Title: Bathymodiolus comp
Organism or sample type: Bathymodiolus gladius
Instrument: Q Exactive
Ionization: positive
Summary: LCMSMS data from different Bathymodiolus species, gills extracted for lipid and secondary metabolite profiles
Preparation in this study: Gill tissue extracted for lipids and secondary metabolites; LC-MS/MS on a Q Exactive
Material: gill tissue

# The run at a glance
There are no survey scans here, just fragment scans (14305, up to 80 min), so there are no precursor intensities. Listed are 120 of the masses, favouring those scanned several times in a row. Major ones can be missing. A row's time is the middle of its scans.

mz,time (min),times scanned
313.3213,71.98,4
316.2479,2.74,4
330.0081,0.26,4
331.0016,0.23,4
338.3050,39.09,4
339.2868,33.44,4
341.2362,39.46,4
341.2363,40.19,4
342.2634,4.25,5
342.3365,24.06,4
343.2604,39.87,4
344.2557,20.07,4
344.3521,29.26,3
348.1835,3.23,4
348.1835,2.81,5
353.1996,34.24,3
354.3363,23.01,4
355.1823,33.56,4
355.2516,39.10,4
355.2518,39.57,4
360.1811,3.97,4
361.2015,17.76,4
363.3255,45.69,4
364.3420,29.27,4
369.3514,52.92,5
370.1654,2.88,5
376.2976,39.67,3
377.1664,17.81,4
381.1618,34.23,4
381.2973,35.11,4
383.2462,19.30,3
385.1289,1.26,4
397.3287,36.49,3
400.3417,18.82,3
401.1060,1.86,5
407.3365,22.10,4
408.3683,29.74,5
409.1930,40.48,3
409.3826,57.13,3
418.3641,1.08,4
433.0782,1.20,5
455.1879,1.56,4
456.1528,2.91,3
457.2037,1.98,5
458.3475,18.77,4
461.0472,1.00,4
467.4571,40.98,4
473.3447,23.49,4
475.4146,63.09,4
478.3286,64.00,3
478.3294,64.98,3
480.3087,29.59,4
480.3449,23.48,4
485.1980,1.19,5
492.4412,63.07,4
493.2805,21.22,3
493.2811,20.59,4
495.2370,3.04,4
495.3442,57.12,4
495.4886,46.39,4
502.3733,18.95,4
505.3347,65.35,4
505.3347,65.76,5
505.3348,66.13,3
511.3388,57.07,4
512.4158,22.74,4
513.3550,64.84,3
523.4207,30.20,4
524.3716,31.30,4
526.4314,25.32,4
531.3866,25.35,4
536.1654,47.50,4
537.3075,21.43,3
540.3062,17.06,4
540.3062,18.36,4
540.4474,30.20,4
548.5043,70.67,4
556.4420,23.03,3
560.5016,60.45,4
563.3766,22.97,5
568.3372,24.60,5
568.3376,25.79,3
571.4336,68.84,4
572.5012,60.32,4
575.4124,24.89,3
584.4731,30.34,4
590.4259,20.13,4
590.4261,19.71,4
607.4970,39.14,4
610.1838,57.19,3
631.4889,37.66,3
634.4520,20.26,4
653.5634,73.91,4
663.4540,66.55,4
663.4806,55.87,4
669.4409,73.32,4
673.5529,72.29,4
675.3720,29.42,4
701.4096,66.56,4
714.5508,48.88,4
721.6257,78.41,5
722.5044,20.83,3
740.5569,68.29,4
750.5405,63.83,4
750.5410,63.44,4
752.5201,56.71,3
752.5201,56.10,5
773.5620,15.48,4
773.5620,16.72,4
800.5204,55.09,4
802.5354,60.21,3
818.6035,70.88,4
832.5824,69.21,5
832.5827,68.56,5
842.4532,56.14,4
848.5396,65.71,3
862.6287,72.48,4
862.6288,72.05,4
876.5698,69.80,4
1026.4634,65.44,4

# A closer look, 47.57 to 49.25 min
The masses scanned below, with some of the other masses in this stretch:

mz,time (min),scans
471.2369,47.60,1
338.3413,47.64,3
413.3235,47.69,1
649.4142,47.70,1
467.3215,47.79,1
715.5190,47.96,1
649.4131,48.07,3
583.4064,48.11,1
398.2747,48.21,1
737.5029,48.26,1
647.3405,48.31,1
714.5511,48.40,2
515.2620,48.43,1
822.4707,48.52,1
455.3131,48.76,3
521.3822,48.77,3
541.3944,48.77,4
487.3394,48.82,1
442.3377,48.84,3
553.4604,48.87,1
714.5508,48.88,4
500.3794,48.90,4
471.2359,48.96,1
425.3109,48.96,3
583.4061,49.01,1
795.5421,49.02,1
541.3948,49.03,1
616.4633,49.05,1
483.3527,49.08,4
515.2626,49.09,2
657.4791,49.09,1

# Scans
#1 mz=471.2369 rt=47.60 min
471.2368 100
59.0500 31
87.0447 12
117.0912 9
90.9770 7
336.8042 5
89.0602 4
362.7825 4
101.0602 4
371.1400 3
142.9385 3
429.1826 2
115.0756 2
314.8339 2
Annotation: Small ions: 117.0912 C6H13O2+, 115.0756 C6H11O2+, 101.0602 C5H9O2+, 89.0602 C4H9O2+, 87.0447 C4H7O2+.

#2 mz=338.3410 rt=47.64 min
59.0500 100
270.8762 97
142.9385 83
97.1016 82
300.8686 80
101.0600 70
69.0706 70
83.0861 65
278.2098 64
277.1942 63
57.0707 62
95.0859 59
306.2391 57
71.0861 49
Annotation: A weak lead: FA 22:1 amide, C22H43NO, [M+H]+.

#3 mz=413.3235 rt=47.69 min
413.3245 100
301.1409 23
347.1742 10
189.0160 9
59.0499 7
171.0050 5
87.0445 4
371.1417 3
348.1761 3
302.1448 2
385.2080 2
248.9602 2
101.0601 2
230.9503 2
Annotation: Small ions: 101.0601 C5H9O2+, 87.0445 C4H7O2+.

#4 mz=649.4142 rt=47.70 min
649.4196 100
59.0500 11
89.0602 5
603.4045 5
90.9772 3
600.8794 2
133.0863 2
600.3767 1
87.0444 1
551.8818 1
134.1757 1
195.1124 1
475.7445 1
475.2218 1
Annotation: Small ions: 133.0863 C6H13O3+, 89.0602 C4H9O2+, 87.0444 C4H7O2+. Possible markers: 89.0602 (polyethylene glycol unit).

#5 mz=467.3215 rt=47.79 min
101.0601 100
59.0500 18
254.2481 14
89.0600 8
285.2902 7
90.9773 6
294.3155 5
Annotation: Ion C23H47O9+, likely [M+H]+ of C23H46O9; structure open.
Peaks: 101.0601 C5H9O2+ | 89.0600 C4H9O2+ | 59.0500 C3H7O+
Candidates for C23H46O9 [M+H]+, with the chance of each: CC(=O)OC(C)COC(C)COC(C)COC(C)COC(C)COC(C)COC(C)CO (in silico) (0.07) | CC(=O)OCC(C)OCC(C)OCC(C)OCC(C)OCC(C)OCC(C)OCC(C)O (in silico) (0.03) | other (0.90)

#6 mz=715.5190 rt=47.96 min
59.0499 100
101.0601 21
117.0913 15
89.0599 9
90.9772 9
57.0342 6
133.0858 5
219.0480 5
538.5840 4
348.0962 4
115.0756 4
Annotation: Likely PPG (12), CC(O)COC(C)COC(C)COC(C)COC(C)COC(C)COC(C)COC(C)COC(C)COC(C)COC(C)COC(C)CO (C36H74O13, [M+H]+). Likely class: Organooxygen compounds.
Peaks: 133.0858 C6H13O3+ | 117.0913 C6H13O2+ | 115.0756 C6H11O2+ | 101.0601 C5H9O2+ | 89.0599 C4H9O2+ (*COC(C)CO) | 59.0499 C3H7O+ | 57.0342 C3H5O+
Candidates for C36H74O13 [M+H]+, with the chance of each: PPG (12), CC(O)COC(C)COC(C)COC(C)COC(C)COC(C)COC(C)COC(C)COC(C)COC(C)COC(C)COC(C)CO (0.87) | other (0.13)

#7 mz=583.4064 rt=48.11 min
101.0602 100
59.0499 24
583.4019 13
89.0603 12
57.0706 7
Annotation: Candidate ion formulas, none certain: C29H59O11+, score 0.20. Small ions: 101.0602 C5H9O2+, 89.0603 C4H9O2+.

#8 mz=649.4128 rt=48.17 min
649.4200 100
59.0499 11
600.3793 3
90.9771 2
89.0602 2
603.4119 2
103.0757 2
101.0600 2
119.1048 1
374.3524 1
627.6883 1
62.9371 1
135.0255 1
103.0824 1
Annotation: Small ions: 103.0757 C5H11O2+, 101.0600 C5H9O2+, 89.0602 C4H9O2+. Possible markers: 89.0602 (polyethylene glycol unit).

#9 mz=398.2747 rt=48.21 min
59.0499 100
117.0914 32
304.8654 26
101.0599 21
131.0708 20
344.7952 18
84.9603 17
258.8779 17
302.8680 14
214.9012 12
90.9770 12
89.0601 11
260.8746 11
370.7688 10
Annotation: Ion C18H40NO8+, likely [M+NH4]+ of C18H36O8; structure open.
Peaks: 131.0708 C6H11O3+ | 117.0914 C6H13O2+ | 101.0599 C5H9O2+ | 89.0601 C4H9O2+ | 59.0499 C3H7O+

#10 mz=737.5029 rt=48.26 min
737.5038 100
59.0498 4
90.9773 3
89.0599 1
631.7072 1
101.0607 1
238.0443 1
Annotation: Small ions: 89.0599 C4H9O2+, 59.0498 C3H7O+. Possible markers: 89.0599 (polyethylene glycol unit).

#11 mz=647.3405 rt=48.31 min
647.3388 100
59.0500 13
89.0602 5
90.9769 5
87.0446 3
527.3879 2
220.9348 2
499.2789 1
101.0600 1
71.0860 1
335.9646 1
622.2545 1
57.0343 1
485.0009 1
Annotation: Small ions: 101.0600 C5H9O2+, 89.0602 C4H9O2+, 87.0446 C4H7O2+, 71.0860 C5H11+. Possible markers: 89.0602 (polyethylene glycol unit).

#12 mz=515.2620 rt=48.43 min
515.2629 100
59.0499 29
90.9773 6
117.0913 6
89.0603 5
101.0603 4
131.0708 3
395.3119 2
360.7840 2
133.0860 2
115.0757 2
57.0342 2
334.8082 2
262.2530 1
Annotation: Small ions: 133.0860 C6H13O3+, 131.0708 C6H11O3+, 117.0913 C6H13O2+, 115.0757 C6H11O2+, 101.0603 C5H9O2+, 89.0603 C4H9O2+. Possible markers: 89.0603 (polyethylene glycol unit).

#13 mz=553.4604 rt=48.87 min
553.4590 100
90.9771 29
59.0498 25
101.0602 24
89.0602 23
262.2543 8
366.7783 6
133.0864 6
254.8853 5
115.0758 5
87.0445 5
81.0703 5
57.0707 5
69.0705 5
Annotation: Small ions: 133.0864 C6H13O3+, 115.0758 C6H11O2+, 101.0602 C5H9O2+, 89.0602 C4H9O2+, 87.0445 C4H7O2+, 81.0703 C6H9+, 69.0705 C5H9+, 59.0498 C3H7O+. Possible markers: 133.0864 (polyethylene glycol unit), 89.0602 (polyethylene glycol unit).

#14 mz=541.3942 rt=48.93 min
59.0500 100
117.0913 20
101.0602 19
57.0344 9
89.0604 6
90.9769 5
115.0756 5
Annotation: [M+H]+ of C27H56O10: PPG (9), CC(O)COC(C)COC(C)COC(C)COC(C)COC(C)COC(C)COC(C)COC(C)CO, or an isomer much like it. Likely class: Organooxygen compounds.
Peaks: 117.0913 C6H13O2+ | 115.0756 C6H11O2+ | 101.0602 C5H9O2+ | 89.0604 C4H9O2+ | 59.0500 C3H7O+ | 57.0344 C3H5O+
Candidates for C27H56O10 [M+H]+, with the chance of each: PPG (9), CC(O)COC(C)COC(C)COC(C)COC(C)COC(C)COC(C)COC(C)COC(C)CO (0.47) | other (0.53)

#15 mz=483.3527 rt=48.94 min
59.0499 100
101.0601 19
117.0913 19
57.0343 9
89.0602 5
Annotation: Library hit: PPG (8); C24H50O9; [M+H]+; CC(O)COC(C)COC(C)COC(C)COC(C)COC(C)COC(C)COC(C)CO. No standard was run, so an isomer is possible. Class: Organic oxygen compounds > Organooxygen compounds.
Peaks: 117.0913 C6H13O2+ | 59.0499 C3H7O+ | 57.0343 C3H5O+

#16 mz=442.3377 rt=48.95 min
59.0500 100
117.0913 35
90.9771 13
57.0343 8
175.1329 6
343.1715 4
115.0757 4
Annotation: [M+NH4]+ of C21H44O8: PPG (7), CC(O)COC(C)COC(C)COC(C)COC(C)COC(C)COC(C)CO, or an isomer much like it. Likely class: Organooxygen compounds.
Peaks: 175.1329 C9H19O3+ | 117.0913 C6H13O2+ | 115.0757 C6H11O2+ | 59.0500 C3H7O+ | 57.0343 C3H5O+
Candidates for C21H44O8 [M+NH4]+, with the chance of each: PPG (7), CC(O)COC(C)COC(C)COC(C)COC(C)COC(C)COC(C)CO (0.34) | CC(O)COCC(C)OCC(C)OCC(C)OCC(C)OCC(C)OCC(C)O (0.06) | other (0.60)

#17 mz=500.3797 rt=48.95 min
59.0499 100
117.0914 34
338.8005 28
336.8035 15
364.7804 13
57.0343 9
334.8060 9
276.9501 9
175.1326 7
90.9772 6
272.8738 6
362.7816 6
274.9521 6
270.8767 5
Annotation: [M+NH4]+ of C24H50O9: PPG (8), CC(O)COC(C)COC(C)COC(C)COC(C)COC(C)COC(C)COC(C)CO, or an isomer much like it. Likely class: Organooxygen compounds.
Peaks: 175.1326 C9H19O3+ | 117.0914 C6H13O2+ | 59.0499 C3H7O+ | 57.0343 C3H5O+
Candidates for C24H50O9 [M+NH4]+, with the chance of each: PPG (8), CC(O)COC(C)COC(C)COC(C)COC(C)COC(C)COC(C)COC(C)CO (0.36) | CC(O)COC(C)COC(C)COC(C)COCC(C)OCC(C)OCC(C)OCC(C)O (0.10) | other (0.54)

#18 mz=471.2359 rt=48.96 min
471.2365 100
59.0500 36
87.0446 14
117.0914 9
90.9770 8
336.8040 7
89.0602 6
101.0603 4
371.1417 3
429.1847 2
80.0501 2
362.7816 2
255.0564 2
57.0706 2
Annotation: Small ions: 117.0914 C6H13O2+, 101.0603 C5H9O2+, 89.0602 C4H9O2+, 87.0446 C4H7O2+, 80.0501 C5H6N+. Possible markers: 89.0602 (polyethylene glycol unit).

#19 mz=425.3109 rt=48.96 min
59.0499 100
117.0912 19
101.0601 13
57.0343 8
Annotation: Level 2: PPG (7) | C21H44O8 | [M+H]+ | CC(O)COC(C)COC(C)COC(C)COC(C)COC(C)COC(C)CO. Belongs to Organooxygen compounds.
Peaks: 117.0912 C6H13O2+ | 59.0499 C3H7O+ | 57.0343 C3H5O+

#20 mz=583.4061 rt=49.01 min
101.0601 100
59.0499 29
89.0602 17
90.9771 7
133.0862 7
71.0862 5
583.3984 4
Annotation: Candidate ion formulas, none certain: C29H59O11+, score 0.34; C30H55N4O7+, score 0.08. Small ions: 133.0862 C6H13O3+, 101.0601 C5H9O2+, 89.0602 C4H9O2+. Possible markers: 89.0602 (polyethylene glycol unit).

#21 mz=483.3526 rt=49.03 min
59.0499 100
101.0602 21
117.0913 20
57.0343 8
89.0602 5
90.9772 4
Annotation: Putatively PPG (8) (C24H50O9, [M+H]+): CC(O)COC(C)COC(C)COC(C)COC(C)COC(C)COC(C)COC(C)CO. (Organic oxygen compounds > Organooxygen compounds).
Peaks: 117.0913 C6H13O2+ | 59.0499 C3H7O+ | 57.0343 C3H5O+

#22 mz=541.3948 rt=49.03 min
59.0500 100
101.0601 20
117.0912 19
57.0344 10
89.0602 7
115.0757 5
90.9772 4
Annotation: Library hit: PPG (9); C27H56O10; [M+H]+; O(CC(C)OCC(C)O)C(C)COC(C)COC(C)COC(C)COC(C)COC(C)COC(C)CO. Class: Organooxygen compounds.
Peaks: 117.0912 C6H13O2+ | 115.0757 C6H11O2+ | 59.0500 C3H7O+ | 57.0344 C3H5O+

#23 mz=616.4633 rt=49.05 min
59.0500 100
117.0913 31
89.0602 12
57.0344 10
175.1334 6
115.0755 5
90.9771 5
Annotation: [M+NH4]+ of C30H62O11: PPG (10), CC(O)COC(C)COC(C)COC(C)COC(C)COC(C)COC(C)COC(C)COC(C)COC(C)CO, or an isomer much like it. Likely class: Organooxygen compounds.
Peaks: 175.1334 C9H19O3+ | 117.0913 C6H13O2+ | 115.0755 C6H11O2+ | 89.0602 C4H9O2+ | 59.0500 C3H7O+ | 57.0344 C3H5O+
Candidates for C30H62O11 [M+NH4]+, with the chance of each: PPG (10), CC(O)COC(C)COC(C)COC(C)COC(C)COC(C)COC(C)COC(C)COC(C)COC(C)CO (0.40) | CC(O)COC(C)COC(C)COC(C)COC(C)COCC(C)OCC(C)OCC(C)OCC(C)OCC(C)O (0.06) | other (0.54)

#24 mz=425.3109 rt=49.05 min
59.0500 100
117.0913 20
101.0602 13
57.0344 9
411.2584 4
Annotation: C21H44O8, seen as [M+H]+. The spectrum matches PPG (7), CC(O)COC(C)COC(C)COC(C)COC(C)COC(C)COC(C)CO (MSI level 2). Class: Organic oxygen compounds > Organooxygen compounds.
Peaks: 117.0913 C6H13O2+ | 59.0500 C3H7O+ | 57.0344 C3H5O+

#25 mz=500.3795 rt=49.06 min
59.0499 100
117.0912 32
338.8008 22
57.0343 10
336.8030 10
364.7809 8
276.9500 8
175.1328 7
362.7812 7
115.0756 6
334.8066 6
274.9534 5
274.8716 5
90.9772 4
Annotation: [M+NH4]+ of C24H50O9: PPG (8), CC(O)COC(C)COC(C)COC(C)COC(C)COC(C)COC(C)COC(C)CO, or an isomer much like it. Likely class: Organooxygen compounds.
Peaks: 175.1328 C9H19O3+ | 117.0912 C6H13O2+ | 115.0756 C6H11O2+ | 59.0499 C3H7O+ | 57.0343 C3H5O+
Candidates for C24H50O9 [M+NH4]+, with the chance of each: PPG (8), CC(O)COC(C)COC(C)COC(C)COC(C)COC(C)COC(C)COC(C)CO (0.36) | CC(O)COC(C)COC(C)COC(C)COCC(C)OCC(C)OCC(C)OCC(C)O (0.10) | other (0.54)

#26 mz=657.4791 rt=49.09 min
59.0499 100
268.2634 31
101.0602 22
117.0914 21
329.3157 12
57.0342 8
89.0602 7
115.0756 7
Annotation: PPG (11), CC(O)COC(C)COC(C)COC(C)COC(C)COC(C)COC(C)COC(C)COC(C)COC(C)COC(C)CO; C33H68O12, [M+H]+. No standard was run. Likely class: Organooxygen compounds.
Peaks: 117.0914 C6H13O2+ | 115.0756 C6H11O2+ | 101.0602 C5H9O2+ | 89.0602 C4H9O2+ (*COC(C)CO) | 59.0499 C3H7O+ | 57.0342 C3H5O+
Candidates for C33H68O12 [M+H]+, with the chance of each: PPG (11), CC(O)COC(C)COC(C)COC(C)COC(C)COC(C)COC(C)COC(C)COC(C)COC(C)COC(C)CO (0.92) | other (0.08)

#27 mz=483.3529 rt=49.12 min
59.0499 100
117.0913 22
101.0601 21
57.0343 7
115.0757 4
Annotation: [M+H]+, C24H50O9, CC(O)COC(C)COC(C)COC(C)COC(C)COC(C)COC(C)COC(C)CO, PPG (8) [level 2]. Compound class: Organooxygen compounds.
Peaks: 117.0913 C6H13O2+ | 115.0757 C6H11O2+ | 59.0499 C3H7O+ | 57.0343 C3H5O+

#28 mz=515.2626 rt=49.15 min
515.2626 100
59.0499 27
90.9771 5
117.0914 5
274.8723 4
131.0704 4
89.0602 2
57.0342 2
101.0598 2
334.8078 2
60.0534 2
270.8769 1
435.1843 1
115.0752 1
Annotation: Small ions: 131.0704 C6H11O3+, 117.0914 C6H13O2+, 101.0598 C5H9O2+, 89.0602 C4H9O2+.

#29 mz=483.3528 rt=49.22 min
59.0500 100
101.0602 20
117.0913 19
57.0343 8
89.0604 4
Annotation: Level 2: PPG (8) | C24H50O9 | [M+H]+ | O(CC(C)OCC(C)OCC(C)OCC(C)OCC(C)OCC(C)O)C(C)COC(C)CO. Compound class: Organic oxygen compounds / Organooxygen compounds.
Peaks: 117.0913 C6H13O2+ | 59.0500 C3H7O+ | 57.0343 C3H5O+

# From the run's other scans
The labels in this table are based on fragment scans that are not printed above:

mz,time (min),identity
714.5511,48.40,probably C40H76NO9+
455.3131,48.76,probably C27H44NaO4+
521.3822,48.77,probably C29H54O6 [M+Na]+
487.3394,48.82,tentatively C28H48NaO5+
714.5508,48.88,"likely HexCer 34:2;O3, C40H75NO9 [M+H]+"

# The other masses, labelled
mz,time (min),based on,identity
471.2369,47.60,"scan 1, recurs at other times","not assigned (perhaps background, or a peak's tail)"
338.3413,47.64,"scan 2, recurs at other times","tentatively FA 22:1 amide, C22H43NO [M+H]+, usually a lab contaminant (perhaps background, or a peak's tail)"
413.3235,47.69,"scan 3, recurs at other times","not assigned (perhaps background, or a peak's tail)"
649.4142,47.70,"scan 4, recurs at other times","not assigned (perhaps background, or a peak's tail)"
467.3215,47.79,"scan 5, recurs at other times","probably C23H46O9 [M+H]+ (perhaps background, or a peak's tail)"
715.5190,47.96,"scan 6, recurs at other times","likely PPG (12), C36H74O13 [M+H]+, usually a lab contaminant (perhaps background, or a peak's tail)"
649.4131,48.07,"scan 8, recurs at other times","not assigned (perhaps background, or a peak's tail)"
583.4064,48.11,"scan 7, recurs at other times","not assigned (perhaps background, or a peak's tail)"
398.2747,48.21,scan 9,probably C18H36O8 [M+NH4]+
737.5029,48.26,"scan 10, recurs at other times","not assigned (perhaps background, or a peak's tail)"
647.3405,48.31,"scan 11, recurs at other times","not assigned (perhaps background, or a peak's tail)"
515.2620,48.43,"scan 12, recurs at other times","not assigned (perhaps background, or a peak's tail)"
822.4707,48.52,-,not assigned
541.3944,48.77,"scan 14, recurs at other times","PPG (9) or an isomer, C27H56O10 [M+H]+, usually a lab contaminant (perhaps background, or a peak's tail)"
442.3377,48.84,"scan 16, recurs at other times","PPG (7) or an isomer, C21H44O8 [M+NH4]+, usually a lab contaminant (perhaps background, or a peak's tail)"
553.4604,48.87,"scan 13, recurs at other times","not assigned (perhaps background, or a peak's tail)"
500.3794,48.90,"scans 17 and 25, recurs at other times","PPG (8) or an isomer, C24H50O9 [M+NH4]+, usually a lab contaminant (perhaps background, or a peak's tail)"
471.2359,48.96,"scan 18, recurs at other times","not assigned (perhaps background, or a peak's tail)"
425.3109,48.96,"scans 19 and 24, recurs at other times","putatively PPG (7), C21H44O8 [M+H]+, usually a lab contaminant (perhaps background, or a peak's tail)"
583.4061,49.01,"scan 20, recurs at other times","not assigned (perhaps background, or a peak's tail)"
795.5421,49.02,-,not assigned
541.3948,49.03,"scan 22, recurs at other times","putatively PPG (9), C27H56O10 [M+H]+, usually a lab contaminant (perhaps background, or a peak's tail)"
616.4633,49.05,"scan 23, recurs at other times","PPG (10) or an isomer, C30H62O11 [M+NH4]+, usually a lab contaminant (perhaps background, or a peak's tail)"
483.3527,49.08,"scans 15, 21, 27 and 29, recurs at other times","putatively PPG (8), C24H50O9 [M+H]+, usually a lab contaminant (perhaps background, or a peak's tail)"
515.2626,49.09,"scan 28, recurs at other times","not assigned (perhaps background, or a peak's tail)"
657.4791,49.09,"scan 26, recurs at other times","PPG (11), C33H68O12 [M+H]+, usually a lab contaminant (perhaps background, or a peak's tail)"